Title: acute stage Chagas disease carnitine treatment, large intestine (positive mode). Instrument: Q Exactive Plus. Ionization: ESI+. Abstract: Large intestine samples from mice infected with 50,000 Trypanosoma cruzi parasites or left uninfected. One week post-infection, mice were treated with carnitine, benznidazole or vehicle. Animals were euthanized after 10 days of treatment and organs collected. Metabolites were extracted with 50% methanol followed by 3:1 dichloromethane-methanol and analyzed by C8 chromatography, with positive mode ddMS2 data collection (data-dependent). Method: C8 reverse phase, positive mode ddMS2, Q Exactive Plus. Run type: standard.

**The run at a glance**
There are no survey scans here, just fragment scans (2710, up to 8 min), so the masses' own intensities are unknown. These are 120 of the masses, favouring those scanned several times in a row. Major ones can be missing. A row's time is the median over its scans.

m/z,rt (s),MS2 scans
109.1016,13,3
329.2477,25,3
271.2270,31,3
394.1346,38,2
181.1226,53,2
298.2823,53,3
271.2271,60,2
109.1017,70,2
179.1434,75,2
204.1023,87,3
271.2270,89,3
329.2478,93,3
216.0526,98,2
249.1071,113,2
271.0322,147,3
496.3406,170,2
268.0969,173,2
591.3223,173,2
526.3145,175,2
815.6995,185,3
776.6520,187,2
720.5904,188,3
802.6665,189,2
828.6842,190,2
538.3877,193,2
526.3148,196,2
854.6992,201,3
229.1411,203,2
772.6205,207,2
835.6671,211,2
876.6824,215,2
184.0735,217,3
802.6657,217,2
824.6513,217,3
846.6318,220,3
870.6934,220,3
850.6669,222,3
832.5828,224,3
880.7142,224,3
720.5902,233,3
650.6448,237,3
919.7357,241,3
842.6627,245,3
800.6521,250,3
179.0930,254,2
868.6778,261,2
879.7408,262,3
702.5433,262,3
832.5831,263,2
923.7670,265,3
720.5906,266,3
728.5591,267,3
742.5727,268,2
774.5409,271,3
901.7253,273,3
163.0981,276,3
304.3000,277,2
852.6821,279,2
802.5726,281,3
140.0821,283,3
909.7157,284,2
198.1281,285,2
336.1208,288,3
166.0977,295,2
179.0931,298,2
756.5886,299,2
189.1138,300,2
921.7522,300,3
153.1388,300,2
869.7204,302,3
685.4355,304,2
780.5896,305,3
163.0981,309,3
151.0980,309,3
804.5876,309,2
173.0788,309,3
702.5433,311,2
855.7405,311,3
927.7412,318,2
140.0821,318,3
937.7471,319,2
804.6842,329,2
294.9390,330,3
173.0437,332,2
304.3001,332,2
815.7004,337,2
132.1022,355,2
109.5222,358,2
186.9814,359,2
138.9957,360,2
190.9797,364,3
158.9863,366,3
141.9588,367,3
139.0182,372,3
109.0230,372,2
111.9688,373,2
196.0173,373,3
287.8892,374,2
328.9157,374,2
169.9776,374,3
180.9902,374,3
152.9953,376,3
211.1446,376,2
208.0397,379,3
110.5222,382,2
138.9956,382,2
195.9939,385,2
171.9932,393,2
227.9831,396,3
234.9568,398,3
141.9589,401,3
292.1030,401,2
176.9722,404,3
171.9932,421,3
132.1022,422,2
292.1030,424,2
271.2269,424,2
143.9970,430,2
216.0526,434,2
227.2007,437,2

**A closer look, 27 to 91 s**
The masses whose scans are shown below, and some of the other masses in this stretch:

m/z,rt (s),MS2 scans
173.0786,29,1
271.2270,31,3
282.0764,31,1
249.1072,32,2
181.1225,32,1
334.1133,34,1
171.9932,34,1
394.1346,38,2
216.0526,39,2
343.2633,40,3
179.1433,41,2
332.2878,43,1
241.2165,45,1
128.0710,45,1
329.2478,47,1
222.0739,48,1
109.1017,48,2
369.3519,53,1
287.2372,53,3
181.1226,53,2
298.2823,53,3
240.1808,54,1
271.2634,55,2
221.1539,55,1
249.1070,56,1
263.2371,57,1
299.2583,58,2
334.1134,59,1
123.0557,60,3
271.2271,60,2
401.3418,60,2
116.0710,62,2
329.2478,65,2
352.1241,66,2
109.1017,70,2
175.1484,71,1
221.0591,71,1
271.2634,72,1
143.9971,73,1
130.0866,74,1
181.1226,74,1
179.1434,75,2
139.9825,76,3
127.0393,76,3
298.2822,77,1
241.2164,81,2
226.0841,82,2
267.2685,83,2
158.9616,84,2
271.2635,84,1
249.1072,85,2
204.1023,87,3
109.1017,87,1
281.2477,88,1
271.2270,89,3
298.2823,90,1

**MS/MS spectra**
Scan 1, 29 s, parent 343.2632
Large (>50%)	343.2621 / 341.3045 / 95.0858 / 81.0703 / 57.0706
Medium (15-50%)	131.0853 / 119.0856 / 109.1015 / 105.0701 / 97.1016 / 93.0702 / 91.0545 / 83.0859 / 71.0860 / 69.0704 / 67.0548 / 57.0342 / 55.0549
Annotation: Composition C23H35O2+; not identified further.
Peaks: 343.2621 precursor | 131.0853 C10H11+ | 119.0856 C9H11+ | 109.1015 C8H13+ | 105.0701 C8H9+ | 97.1016 C7H13+ | 95.0858 C7H11+ | 93.0702 C7H9+ | 91.0545 C7H7+ | 83.0859 C6H11+ | 81.0703 C6H9+ | 71.0860 C5H11+ | 69.0704 C5H9+ | 67.0548 C5H7+ | 57.0706 C4H9+ | 57.0342 C3H5O+ | 55.0549 C4H7+

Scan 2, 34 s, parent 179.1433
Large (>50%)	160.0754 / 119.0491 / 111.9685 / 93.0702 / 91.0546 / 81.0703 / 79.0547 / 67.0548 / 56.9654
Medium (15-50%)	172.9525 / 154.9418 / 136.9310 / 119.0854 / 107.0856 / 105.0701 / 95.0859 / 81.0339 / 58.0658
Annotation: Composition C12H19O+; not identified further. Possibly formed in the source.
Peaks: 119.0854 C9H11+ loss of C3H8O | 107.0856 C8H11+ loss of C4H8O | 105.0701 C8H9+ loss of C4H10O | 95.0859 C7H11+ loss of C5H8O | 93.0702 C7H9+ loss of C5H10O | 91.0546 C7H7+ loss of C5H12O | 81.0703 C6H9+ loss of C6H10O | 81.0339 C5H5O+ loss of C7H14 | 79.0547 C6H7+ | 67.0548 C5H7+

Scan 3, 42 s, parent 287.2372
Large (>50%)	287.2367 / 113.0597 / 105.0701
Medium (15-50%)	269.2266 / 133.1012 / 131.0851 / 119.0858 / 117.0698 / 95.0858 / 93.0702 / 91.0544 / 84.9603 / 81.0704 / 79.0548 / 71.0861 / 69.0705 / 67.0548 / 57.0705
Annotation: Composition C20H31O+; not identified further.
Peaks: 287.2367 precursor | 269.2266 C20H29+ loss of H2O | 133.1012 C10H13+ | 131.0851 C10H11+ | 119.0858 C9H11+ | 117.0698 C9H9+ | 105.0701 C8H9+ | 95.0858 C7H11+ | 93.0702 C7H9+ | 91.0544 C7H7+ | 81.0704 C6H9+ | 79.0548 C6H7+ | 71.0861 C5H11+ | 69.0705 C5H9+ | 67.0548 C5H7+ | 57.0705 C4H9+

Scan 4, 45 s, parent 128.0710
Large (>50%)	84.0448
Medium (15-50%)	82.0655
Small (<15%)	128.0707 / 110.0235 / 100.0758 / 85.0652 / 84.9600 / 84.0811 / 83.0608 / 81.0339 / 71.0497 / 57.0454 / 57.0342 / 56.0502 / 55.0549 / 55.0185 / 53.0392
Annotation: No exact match. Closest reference: 5-aminopentanoate, NCCCCC(=O)O ([M+H-H2O]+ 100.0757), shifted by +27.9949 (+CO). Ion formula C6H10NO2+. Treat the relationship as a lead only.
Peaks: 128.0707 precursor | 100.0758 C5H10NO+ loss of CO | 85.0652 C5H9O+ loss of HNCO | 84.0448 C4H6NO+ loss of C2H4O | 82.0655 C5H8N+ loss of CH2O2 | 57.0342 C3H5O+ loss of C3H5NO | 56.0502 C3H6N+ loss of C3H4O2 | 55.0549 C4H7+ loss of C2H3NO2

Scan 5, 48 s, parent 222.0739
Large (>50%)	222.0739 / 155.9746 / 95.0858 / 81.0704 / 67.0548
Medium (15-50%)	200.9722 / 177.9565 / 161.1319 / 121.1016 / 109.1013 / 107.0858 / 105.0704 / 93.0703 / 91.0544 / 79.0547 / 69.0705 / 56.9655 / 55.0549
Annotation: Ion formula probably C9H13NNaO4+. This ion alone may not settle the call.
Peaks: 222.0739 precursor | 109.1013 C8H13+ | 107.0858 C8H11+ | 105.0704 C8H9+ | 95.0858 C7H11+ | 93.0703 C7H9+ | 91.0544 C7H7+ | 81.0704 C6H9+ | 79.0547 C6H7+ | 69.0705 C5H9+ | 67.0548 C5H7+ | 55.0549 C4H7+

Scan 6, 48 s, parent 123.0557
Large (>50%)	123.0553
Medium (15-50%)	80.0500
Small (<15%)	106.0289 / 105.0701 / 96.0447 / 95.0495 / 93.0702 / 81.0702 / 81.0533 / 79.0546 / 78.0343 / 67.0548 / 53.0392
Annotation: C6H6N2O, seen as [M+H]+. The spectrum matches Nicotinamide, NC(=O)c1cccnc1 (MSI level 2).
Peaks: 123.0553 precursor | 106.0289 C6H4NO+ loss of NH3 | 96.0447 C5H6NO+ loss of HCN | 80.0500 C5H6N+ loss of HNCO | 78.0343 C5H4N+ loss of CH3NO | 53.0392 C4H5+ loss of C2H2N2O

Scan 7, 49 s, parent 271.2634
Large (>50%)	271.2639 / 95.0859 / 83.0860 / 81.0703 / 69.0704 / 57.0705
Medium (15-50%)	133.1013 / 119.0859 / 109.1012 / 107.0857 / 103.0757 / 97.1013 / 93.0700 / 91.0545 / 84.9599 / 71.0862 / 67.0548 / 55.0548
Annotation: Likely formula C17H34O2 ([M+H]+, ion C17H35O2+).
Peaks: 271.2639 precursor | 109.1012 C8H13+ | 107.0857 C8H11+ | 103.0757 C5H11O2+ | 97.1013 C7H13+ | 95.0859 C7H11+ | 93.0700 C7H9+ | 83.0860 C6H11+ | 81.0703 C6H9+ | 71.0862 C5H11+ | 69.0704 C5H9+ | 67.0548 C5H7+ | 57.0705 C4H9+ | 55.0548 C4H7+

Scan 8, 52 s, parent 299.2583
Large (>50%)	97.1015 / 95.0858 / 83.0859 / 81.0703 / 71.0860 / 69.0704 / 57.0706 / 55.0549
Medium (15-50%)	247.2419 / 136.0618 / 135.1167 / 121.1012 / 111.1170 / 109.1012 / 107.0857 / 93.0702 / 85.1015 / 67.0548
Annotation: Composition C18H35O3+; not identified further.
Peaks: 135.1167 C10H15+ | 121.1012 C9H13+ | 111.1170 C8H15+ | 109.1012 C8H13+ | 107.0857 C8H11+ | 97.1015 C7H13+ | 95.0858 C7H11+ | 93.0702 C7H9+ | 85.1015 C6H13+ | 83.0859 C6H11+ | 81.0703 C6H9+ | 71.0860 C5H11+ | 69.0704 C5H9+ | 67.0548 C5H7+ | 57.0706 C4H9+ | 55.0549 C4H7+

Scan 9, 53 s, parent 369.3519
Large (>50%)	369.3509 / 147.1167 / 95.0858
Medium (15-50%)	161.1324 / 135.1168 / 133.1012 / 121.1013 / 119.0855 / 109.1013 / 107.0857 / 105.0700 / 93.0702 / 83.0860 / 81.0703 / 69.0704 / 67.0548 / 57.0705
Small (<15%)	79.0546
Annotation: Composition C27H45+; not identified further.
Peaks: 369.3509 precursor | 161.1324 C12H17+ | 147.1167 C11H15+ | 135.1168 C10H15+ | 133.1012 C10H13+ | 121.1013 C9H13+ | 119.0855 C9H11+ | 109.1013 C8H13+ | 107.0857 C8H11+ | 105.0700 C8H9+ | 95.0858 C7H11+ | 93.0702 C7H9+ | 83.0860 C6H11+ | 81.0703 C6H9+ | 79.0546 C6H7+ | 69.0704 C5H9+ | 67.0548 C5H7+ | 57.0705 C4H9+

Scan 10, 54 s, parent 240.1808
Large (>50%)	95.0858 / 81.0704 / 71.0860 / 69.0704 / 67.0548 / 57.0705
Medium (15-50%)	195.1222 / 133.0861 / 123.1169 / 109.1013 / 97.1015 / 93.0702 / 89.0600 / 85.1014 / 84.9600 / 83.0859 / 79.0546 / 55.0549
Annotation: Ion formula probably C10H26NO5+. The call may need more than this one scan.
Peaks: 195.1222 C8H19O5+ loss of C2H7N | 123.1169 C9H15+ | 109.1013 C8H13+ | 97.1015 C7H13+ | 95.0858 C7H11+ | 93.0702 C7H9+ | 89.0600 C4H9O2+ | 85.1014 C6H13+ | 83.0859 C6H11+ | 81.0704 C6H9+ | 79.0546 C6H7+ | 71.0860 C5H11+ | 69.0704 C5H9+ | 67.0548 C5H7+ | 57.0705 C4H9+ | 55.0549 C4H7+
Possible structures for C10H22O5 [M+NH4]+ (probability): 3,6,9,12-Tetraoxatetradecan-1-ol, CCOCCOCCOCCOCCO 0.53 | something else 0.47

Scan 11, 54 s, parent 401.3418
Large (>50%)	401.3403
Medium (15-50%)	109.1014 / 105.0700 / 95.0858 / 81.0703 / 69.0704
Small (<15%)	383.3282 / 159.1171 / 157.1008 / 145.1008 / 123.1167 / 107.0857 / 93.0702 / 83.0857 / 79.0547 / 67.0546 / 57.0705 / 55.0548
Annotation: Likely formula C27H44O2 ([M+H]+, ion C27H45O2+).
Peaks: 401.3403 precursor | 159.1171 C12H15+ | 157.1008 C12H13+ | 145.1008 C11H13+ | 123.1167 C9H15+ | 109.1014 C8H13+ | 107.0857 C8H11+ | 105.0700 C8H9+ | 95.0858 C7H11+ | 93.0702 C7H9+ | 83.0857 C6H11+ | 81.0703 C6H9+ | 79.0547 C6H7+ | 69.0704 C5H9+ | 67.0546 C5H7+ | 57.0705 C4H9+ | 55.0548 C4H7+

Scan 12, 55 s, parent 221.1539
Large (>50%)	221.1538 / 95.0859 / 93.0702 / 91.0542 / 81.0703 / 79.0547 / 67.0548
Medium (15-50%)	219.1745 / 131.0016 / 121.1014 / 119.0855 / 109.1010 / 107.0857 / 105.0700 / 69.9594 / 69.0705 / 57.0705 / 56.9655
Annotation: Composition C14H21O2+; not identified further.
Peaks: 221.1538 precursor | 121.1014 C9H13+ | 119.0855 C9H11+ | 109.1010 C8H13+ | 107.0857 C8H11+ | 105.0700 C8H9+ | 95.0859 C7H11+ | 93.0702 C7H9+ | 91.0542 C7H7+ | 81.0703 C6H9+ | 79.0547 C6H7+ | 69.0705 C5H9+ | 67.0548 C5H7+ | 57.0705 C4H9+

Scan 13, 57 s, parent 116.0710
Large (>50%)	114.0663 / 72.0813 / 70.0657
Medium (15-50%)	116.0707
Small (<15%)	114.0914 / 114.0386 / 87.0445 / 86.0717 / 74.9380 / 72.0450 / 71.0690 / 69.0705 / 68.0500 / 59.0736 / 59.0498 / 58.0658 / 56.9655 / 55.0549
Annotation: Likely formula C5H9NO2 ([M+H]+, ion C5H10NO2+).
Peaks: 116.0707 precursor | 87.0445 C4H7O2+ loss of CH3N | 72.0813 C4H10N+ loss of CO2 | 70.0657 C4H8N+ loss of CH2O2 | 59.0498 C3H7O+ loss of C2H3NO | 55.0549 C4H7+ loss of CH3NO2
Possible structures for C5H9NO2 [M+H]+ (probability): Proline, O=C(O)C1CCCN1 0.34 | 2-imino-3-methylbutanoic acid, CC(C)C(=N)C(=O)O 0.04 | 2-(prop-1-enylamino)acetic acid, CC=CNCC(=O)O 0.03 | something else 0.59

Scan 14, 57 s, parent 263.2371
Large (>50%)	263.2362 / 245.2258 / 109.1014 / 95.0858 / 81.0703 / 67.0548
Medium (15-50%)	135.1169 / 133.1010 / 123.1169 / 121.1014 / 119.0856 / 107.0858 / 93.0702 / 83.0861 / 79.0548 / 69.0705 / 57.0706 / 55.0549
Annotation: Composition C18H31O+; not identified further. Class: Fatty Acyls.
Peaks: 263.2362 precursor | 135.1169 C10H15+ | 133.1010 C10H13+ | 123.1169 C9H15+ | 121.1014 C9H13+ | 119.0856 C9H11+ | 109.1014 C8H13+ | 107.0858 C8H11+ | 95.0858 C7H11+ | 93.0702 C7H9+ | 83.0861 C6H11+ | 81.0703 C6H9+ | 79.0548 C6H7+ | 69.0705 C5H9+ | 67.0548 C5H7+ | 57.0706 C4H9+ | 55.0549 C4H7+

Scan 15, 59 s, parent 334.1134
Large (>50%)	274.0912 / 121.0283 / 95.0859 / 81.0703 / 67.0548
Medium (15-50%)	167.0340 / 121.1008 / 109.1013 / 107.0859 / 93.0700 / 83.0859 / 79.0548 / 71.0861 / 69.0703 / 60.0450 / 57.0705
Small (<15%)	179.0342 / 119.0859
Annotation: Composition C13H20NO9+; not identified further.
Peaks: 179.0342 C9H7O4+ | 167.0340 C8H7O4+ | 121.1008 C9H13+ | 121.0283 C7H5O2+ | 119.0859 C9H11+ | 109.1013 C8H13+ | 107.0859 C8H11+ | 95.0859 C7H11+ | 93.0700 C7H9+ | 83.0859 C6H11+ | 81.0703 C6H9+ | 79.0548 C6H7+ | 71.0861 C5H11+ | 69.0703 C5H9+ | 67.0548 C5H7+ | 60.0450 C2H6NO+ | 57.0705 C4H9+
Possible structures (probability): 5-N-Acetyl-9-O-acetyl-2-deoxy-2,3-didehydro-neuraminic acid, CC(=O)NC1C(O)C=C(C(=O)O)OC1C(O)C(O)COC(C)=O as [M+H]+ 0.05 | N-Acetyl-9-O-acetylneuraminic acid, CC(=O)NC1C(O)CC(O)(C(=O)O)OC1C(O)C(O)COC(C)=O as [M+H-H2O]+ 0.05 | CC(=O)NC1C(O)CC(OC(C)=O)(C(=O)O)OC1C(O)C(O)CO as [M+H-H2O]+ 0.03 | something else 0.87

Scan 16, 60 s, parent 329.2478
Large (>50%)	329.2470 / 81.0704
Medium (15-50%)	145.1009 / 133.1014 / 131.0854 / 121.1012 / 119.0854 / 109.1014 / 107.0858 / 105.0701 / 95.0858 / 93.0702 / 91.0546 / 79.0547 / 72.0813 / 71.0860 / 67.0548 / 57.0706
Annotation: Composition C22H33O2+; not identified further.
Peaks: 329.2470 precursor | 145.1009 C11H13+ | 133.1014 C10H13+ | 131.0854 C10H11+ | 121.1012 C9H13+ | 119.0854 C9H11+ | 109.1014 C8H13+ | 107.0858 C8H11+ | 105.0701 C8H9+ | 95.0858 C7H11+ | 93.0702 C7H9+ | 91.0546 C7H7+ | 81.0704 C6H9+ | 79.0547 C6H7+ | 71.0860 C5H11+ | 67.0548 C5H7+ | 57.0706 C4H9+

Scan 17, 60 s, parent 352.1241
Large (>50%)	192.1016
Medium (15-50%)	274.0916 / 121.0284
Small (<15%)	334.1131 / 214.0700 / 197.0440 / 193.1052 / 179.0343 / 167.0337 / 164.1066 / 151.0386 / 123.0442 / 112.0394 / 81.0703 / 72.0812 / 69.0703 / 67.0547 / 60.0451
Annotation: Likely formula C13H21NO10 ([M+H]+, ion C13H22NO10+).
Peaks: 334.1131 C13H20NO9+ loss of H2O | 192.1016 C11H14NO2+ | 179.0343 C9H7O4+ | 167.0337 C8H7O4+ | 164.1066 C10H14NO+ | 151.0386 C8H7O3+ | 123.0442 C7H7O2+ | 121.0284 C7H5O2+ | 112.0394 C5H6NO2+ | 81.0703 C6H9+ | 72.0812 C4H10N+ | 69.0703 C5H9+ | 67.0547 C5H7+ | 60.0451 C2H6NO+
Possible structures for C13H21NO10 [M+H]+ (probability): N-Acetyl-9-O-acetylneuraminic acid, CC(=O)NC1C(O)CC(O)(C(=O)O)OC1C(O)C(O)COC(C)=O 0.10 | CC(=O)NC1C(OC(C)=O)CC(O)(C(=O)O)OC1C(O)C(O)CO 0.07 | 7-O-Acetyl-N-acetylneuraminic acid, CC(=O)NC1C(O)CC(O)(C(=O)O)OC1C(OC(C)=O)C(O)CO 0.04 | something else 0.79

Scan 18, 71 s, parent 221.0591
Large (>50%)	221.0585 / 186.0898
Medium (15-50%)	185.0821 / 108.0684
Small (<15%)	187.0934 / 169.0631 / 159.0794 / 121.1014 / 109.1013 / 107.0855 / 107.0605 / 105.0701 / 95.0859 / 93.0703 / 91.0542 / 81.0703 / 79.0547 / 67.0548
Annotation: Likely formula C10H9ClN4 ([M+H]+, ion C10H10ClN4+). A better scan would help confirm this.
Peaks: 221.0585 precursor | 186.0898 C10H10N4+• | 185.0821 C10H9N4+ loss of HCl | 108.0684 C6H8N2+• | 107.0605 C6H7N2+ | 93.0703 C7H9+ | 91.0542 C7H7+ | 81.0703 C6H9+ | 79.0547 C6H7+ | 67.0548 C5H7+
Possible structures for C10H9ClN4 [M+H]+ (probability): 4-N-(6-chloropyridazin-3-yl)benzene-1,4-diamine, Nc1ccc(Nc2ccc(Cl)nn2)cc1 0.26 | 4-N-(5-chloropyrimidin-2-yl)benzene-1,4-diamine, Nc1ccc(Nc2ncc(Cl)cn2)cc1 0.04 | Nc1ccc(Nc2nccc(Cl)n2)cc1 (in silico) 0.03 | something else 0.67

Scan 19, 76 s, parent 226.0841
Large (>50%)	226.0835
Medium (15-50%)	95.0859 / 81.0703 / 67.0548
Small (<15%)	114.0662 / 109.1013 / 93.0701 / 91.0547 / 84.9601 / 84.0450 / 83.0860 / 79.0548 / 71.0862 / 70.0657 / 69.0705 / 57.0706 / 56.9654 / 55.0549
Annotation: Composition C12H13NNaO2+; not identified further. This ion alone may not settle the call.
Peaks: 226.0835 precursor | 95.0859 C7H11+ | 93.0701 C7H9+ | 91.0547 C7H7+ | 84.0450 C4H6NO+ | 83.0860 C6H11+ | 81.0703 C6H9+ | 79.0548 C6H7+ | 70.0657 C4H8N+ | 69.0705 C5H9+ | 67.0548 C5H7+ | 57.0706 C4H9+ | 55.0549 C4H7+

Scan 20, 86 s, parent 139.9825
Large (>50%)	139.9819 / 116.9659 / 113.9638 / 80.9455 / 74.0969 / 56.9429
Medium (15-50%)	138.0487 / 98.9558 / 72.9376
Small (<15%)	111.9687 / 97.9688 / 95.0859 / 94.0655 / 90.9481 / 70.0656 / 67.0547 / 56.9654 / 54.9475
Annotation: Reads as inorganic or metal-containing ion.

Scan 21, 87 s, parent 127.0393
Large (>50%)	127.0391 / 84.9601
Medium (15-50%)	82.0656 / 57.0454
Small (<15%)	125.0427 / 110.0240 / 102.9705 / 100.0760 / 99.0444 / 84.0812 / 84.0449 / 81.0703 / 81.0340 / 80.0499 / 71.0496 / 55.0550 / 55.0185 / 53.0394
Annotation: Ion formula probably C6H7O3+. This ion alone may not settle the call. Much of the strong signal is not assigned to this ion.

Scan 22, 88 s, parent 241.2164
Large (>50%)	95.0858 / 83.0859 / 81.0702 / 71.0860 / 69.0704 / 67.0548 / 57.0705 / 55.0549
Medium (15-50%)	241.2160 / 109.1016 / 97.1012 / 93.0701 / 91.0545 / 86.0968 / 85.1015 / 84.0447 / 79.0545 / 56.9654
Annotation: By mass alone: 109.1016 C8H13+, 97.1012 C7H13+, 95.0858 C7H11+, 85.1015 C6H13+, 83.0859 C6H11+, 81.0702 C6H9+, 71.0860 C5H11+, 69.0704 C5H9+, 67.0548 C5H7+, 55.0549 C4H7+. No formula scored well. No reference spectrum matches.

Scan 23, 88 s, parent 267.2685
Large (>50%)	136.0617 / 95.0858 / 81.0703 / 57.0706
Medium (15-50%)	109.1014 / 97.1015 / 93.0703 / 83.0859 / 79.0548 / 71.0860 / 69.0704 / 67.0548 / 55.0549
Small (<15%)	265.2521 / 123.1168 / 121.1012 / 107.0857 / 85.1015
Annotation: Composition C18H35O+; not identified further.
Peaks: 123.1168 C9H15+ | 121.1012 C9H13+ | 109.1014 C8H13+ | 107.0857 C8H11+ | 97.1015 C7H13+ | 95.0858 C7H11+ | 93.0703 C7H9+ | 85.1015 C6H13+ | 83.0859 C6H11+ | 81.0703 C6H9+ | 79.0548 C6H7+ | 71.0860 C5H11+ | 69.0704 C5H9+ | 67.0548 C5H7+ | 57.0706 C4H9+ | 55.0549 C4H7+

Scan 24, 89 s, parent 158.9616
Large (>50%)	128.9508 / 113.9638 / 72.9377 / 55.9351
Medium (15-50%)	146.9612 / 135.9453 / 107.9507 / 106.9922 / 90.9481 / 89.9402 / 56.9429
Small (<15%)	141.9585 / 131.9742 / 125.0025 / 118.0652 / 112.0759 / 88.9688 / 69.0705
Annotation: Reads as salt cluster ion.

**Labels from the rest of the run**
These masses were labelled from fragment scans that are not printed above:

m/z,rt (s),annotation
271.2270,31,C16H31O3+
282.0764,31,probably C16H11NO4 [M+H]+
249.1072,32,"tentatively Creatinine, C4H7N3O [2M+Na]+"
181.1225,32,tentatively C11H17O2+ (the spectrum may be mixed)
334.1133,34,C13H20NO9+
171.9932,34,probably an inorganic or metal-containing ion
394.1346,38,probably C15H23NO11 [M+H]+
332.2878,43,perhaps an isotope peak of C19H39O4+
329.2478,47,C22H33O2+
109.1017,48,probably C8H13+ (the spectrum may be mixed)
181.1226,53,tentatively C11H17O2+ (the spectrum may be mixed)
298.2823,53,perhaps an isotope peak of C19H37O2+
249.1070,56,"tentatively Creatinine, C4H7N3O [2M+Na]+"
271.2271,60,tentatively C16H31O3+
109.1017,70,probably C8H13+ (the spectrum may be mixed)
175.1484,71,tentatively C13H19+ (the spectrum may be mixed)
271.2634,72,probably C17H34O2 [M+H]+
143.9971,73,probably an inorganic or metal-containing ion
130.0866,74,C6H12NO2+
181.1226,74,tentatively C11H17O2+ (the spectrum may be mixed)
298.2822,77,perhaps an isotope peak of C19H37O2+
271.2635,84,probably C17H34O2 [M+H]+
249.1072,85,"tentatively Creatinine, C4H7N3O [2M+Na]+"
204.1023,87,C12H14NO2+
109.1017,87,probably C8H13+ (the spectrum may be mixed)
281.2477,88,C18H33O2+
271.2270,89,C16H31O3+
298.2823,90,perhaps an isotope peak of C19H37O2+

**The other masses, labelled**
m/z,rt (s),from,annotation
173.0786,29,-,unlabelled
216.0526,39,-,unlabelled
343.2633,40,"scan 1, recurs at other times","C23H35O2+ (perhaps background, or a peak's tail)"
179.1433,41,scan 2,C12H19O+
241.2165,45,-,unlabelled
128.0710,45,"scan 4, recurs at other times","C6H10NO2+ (perhaps background, or a peak's tail)"
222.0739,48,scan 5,tentatively C9H13NNaO4+
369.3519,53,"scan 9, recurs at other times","C27H45+ (perhaps background, or a peak's tail)"
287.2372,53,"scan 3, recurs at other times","C20H31O+ (perhaps background, or a peak's tail)"
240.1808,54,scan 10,tentatively C10H26NO5+
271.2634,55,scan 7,probably C17H34O2 [M+H]+
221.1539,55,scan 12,C14H21O2+
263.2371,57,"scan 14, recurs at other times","C18H31O+ (perhaps background, or a peak's tail)"
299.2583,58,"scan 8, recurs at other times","C18H35O3+ (perhaps background, or a peak's tail)"
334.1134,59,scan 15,C13H20NO9+
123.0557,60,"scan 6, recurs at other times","putatively Nicotinamide, C6H6N2O [M+H]+ (perhaps background, or a peak's tail)"
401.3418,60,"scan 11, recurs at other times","probably C27H44O2 [M+H]+ (perhaps background, or a peak's tail)"
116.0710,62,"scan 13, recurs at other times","probably C5H9NO2 [M+H]+ (perhaps background, or a peak's tail)"
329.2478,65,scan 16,C22H33O2+
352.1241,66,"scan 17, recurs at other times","probably C13H21NO10 [M+H]+ (perhaps background, or a peak's tail)"
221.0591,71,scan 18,probably C10H9ClN4 [M+H]+
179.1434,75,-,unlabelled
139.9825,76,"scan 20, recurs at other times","probably an inorganic or metal-containing ion (perhaps background, or a peak's tail)"
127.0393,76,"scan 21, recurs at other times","tentatively C6H7O3+ (the spectrum may be mixed) (perhaps background, or a peak's tail)"
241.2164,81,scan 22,unlabelled
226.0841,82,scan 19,probably C12H13NNaO2+
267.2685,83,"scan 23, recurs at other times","C18H35O+ (perhaps background, or a peak's tail)"
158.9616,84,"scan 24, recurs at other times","probably a salt cluster ion (perhaps background, or a peak's tail)"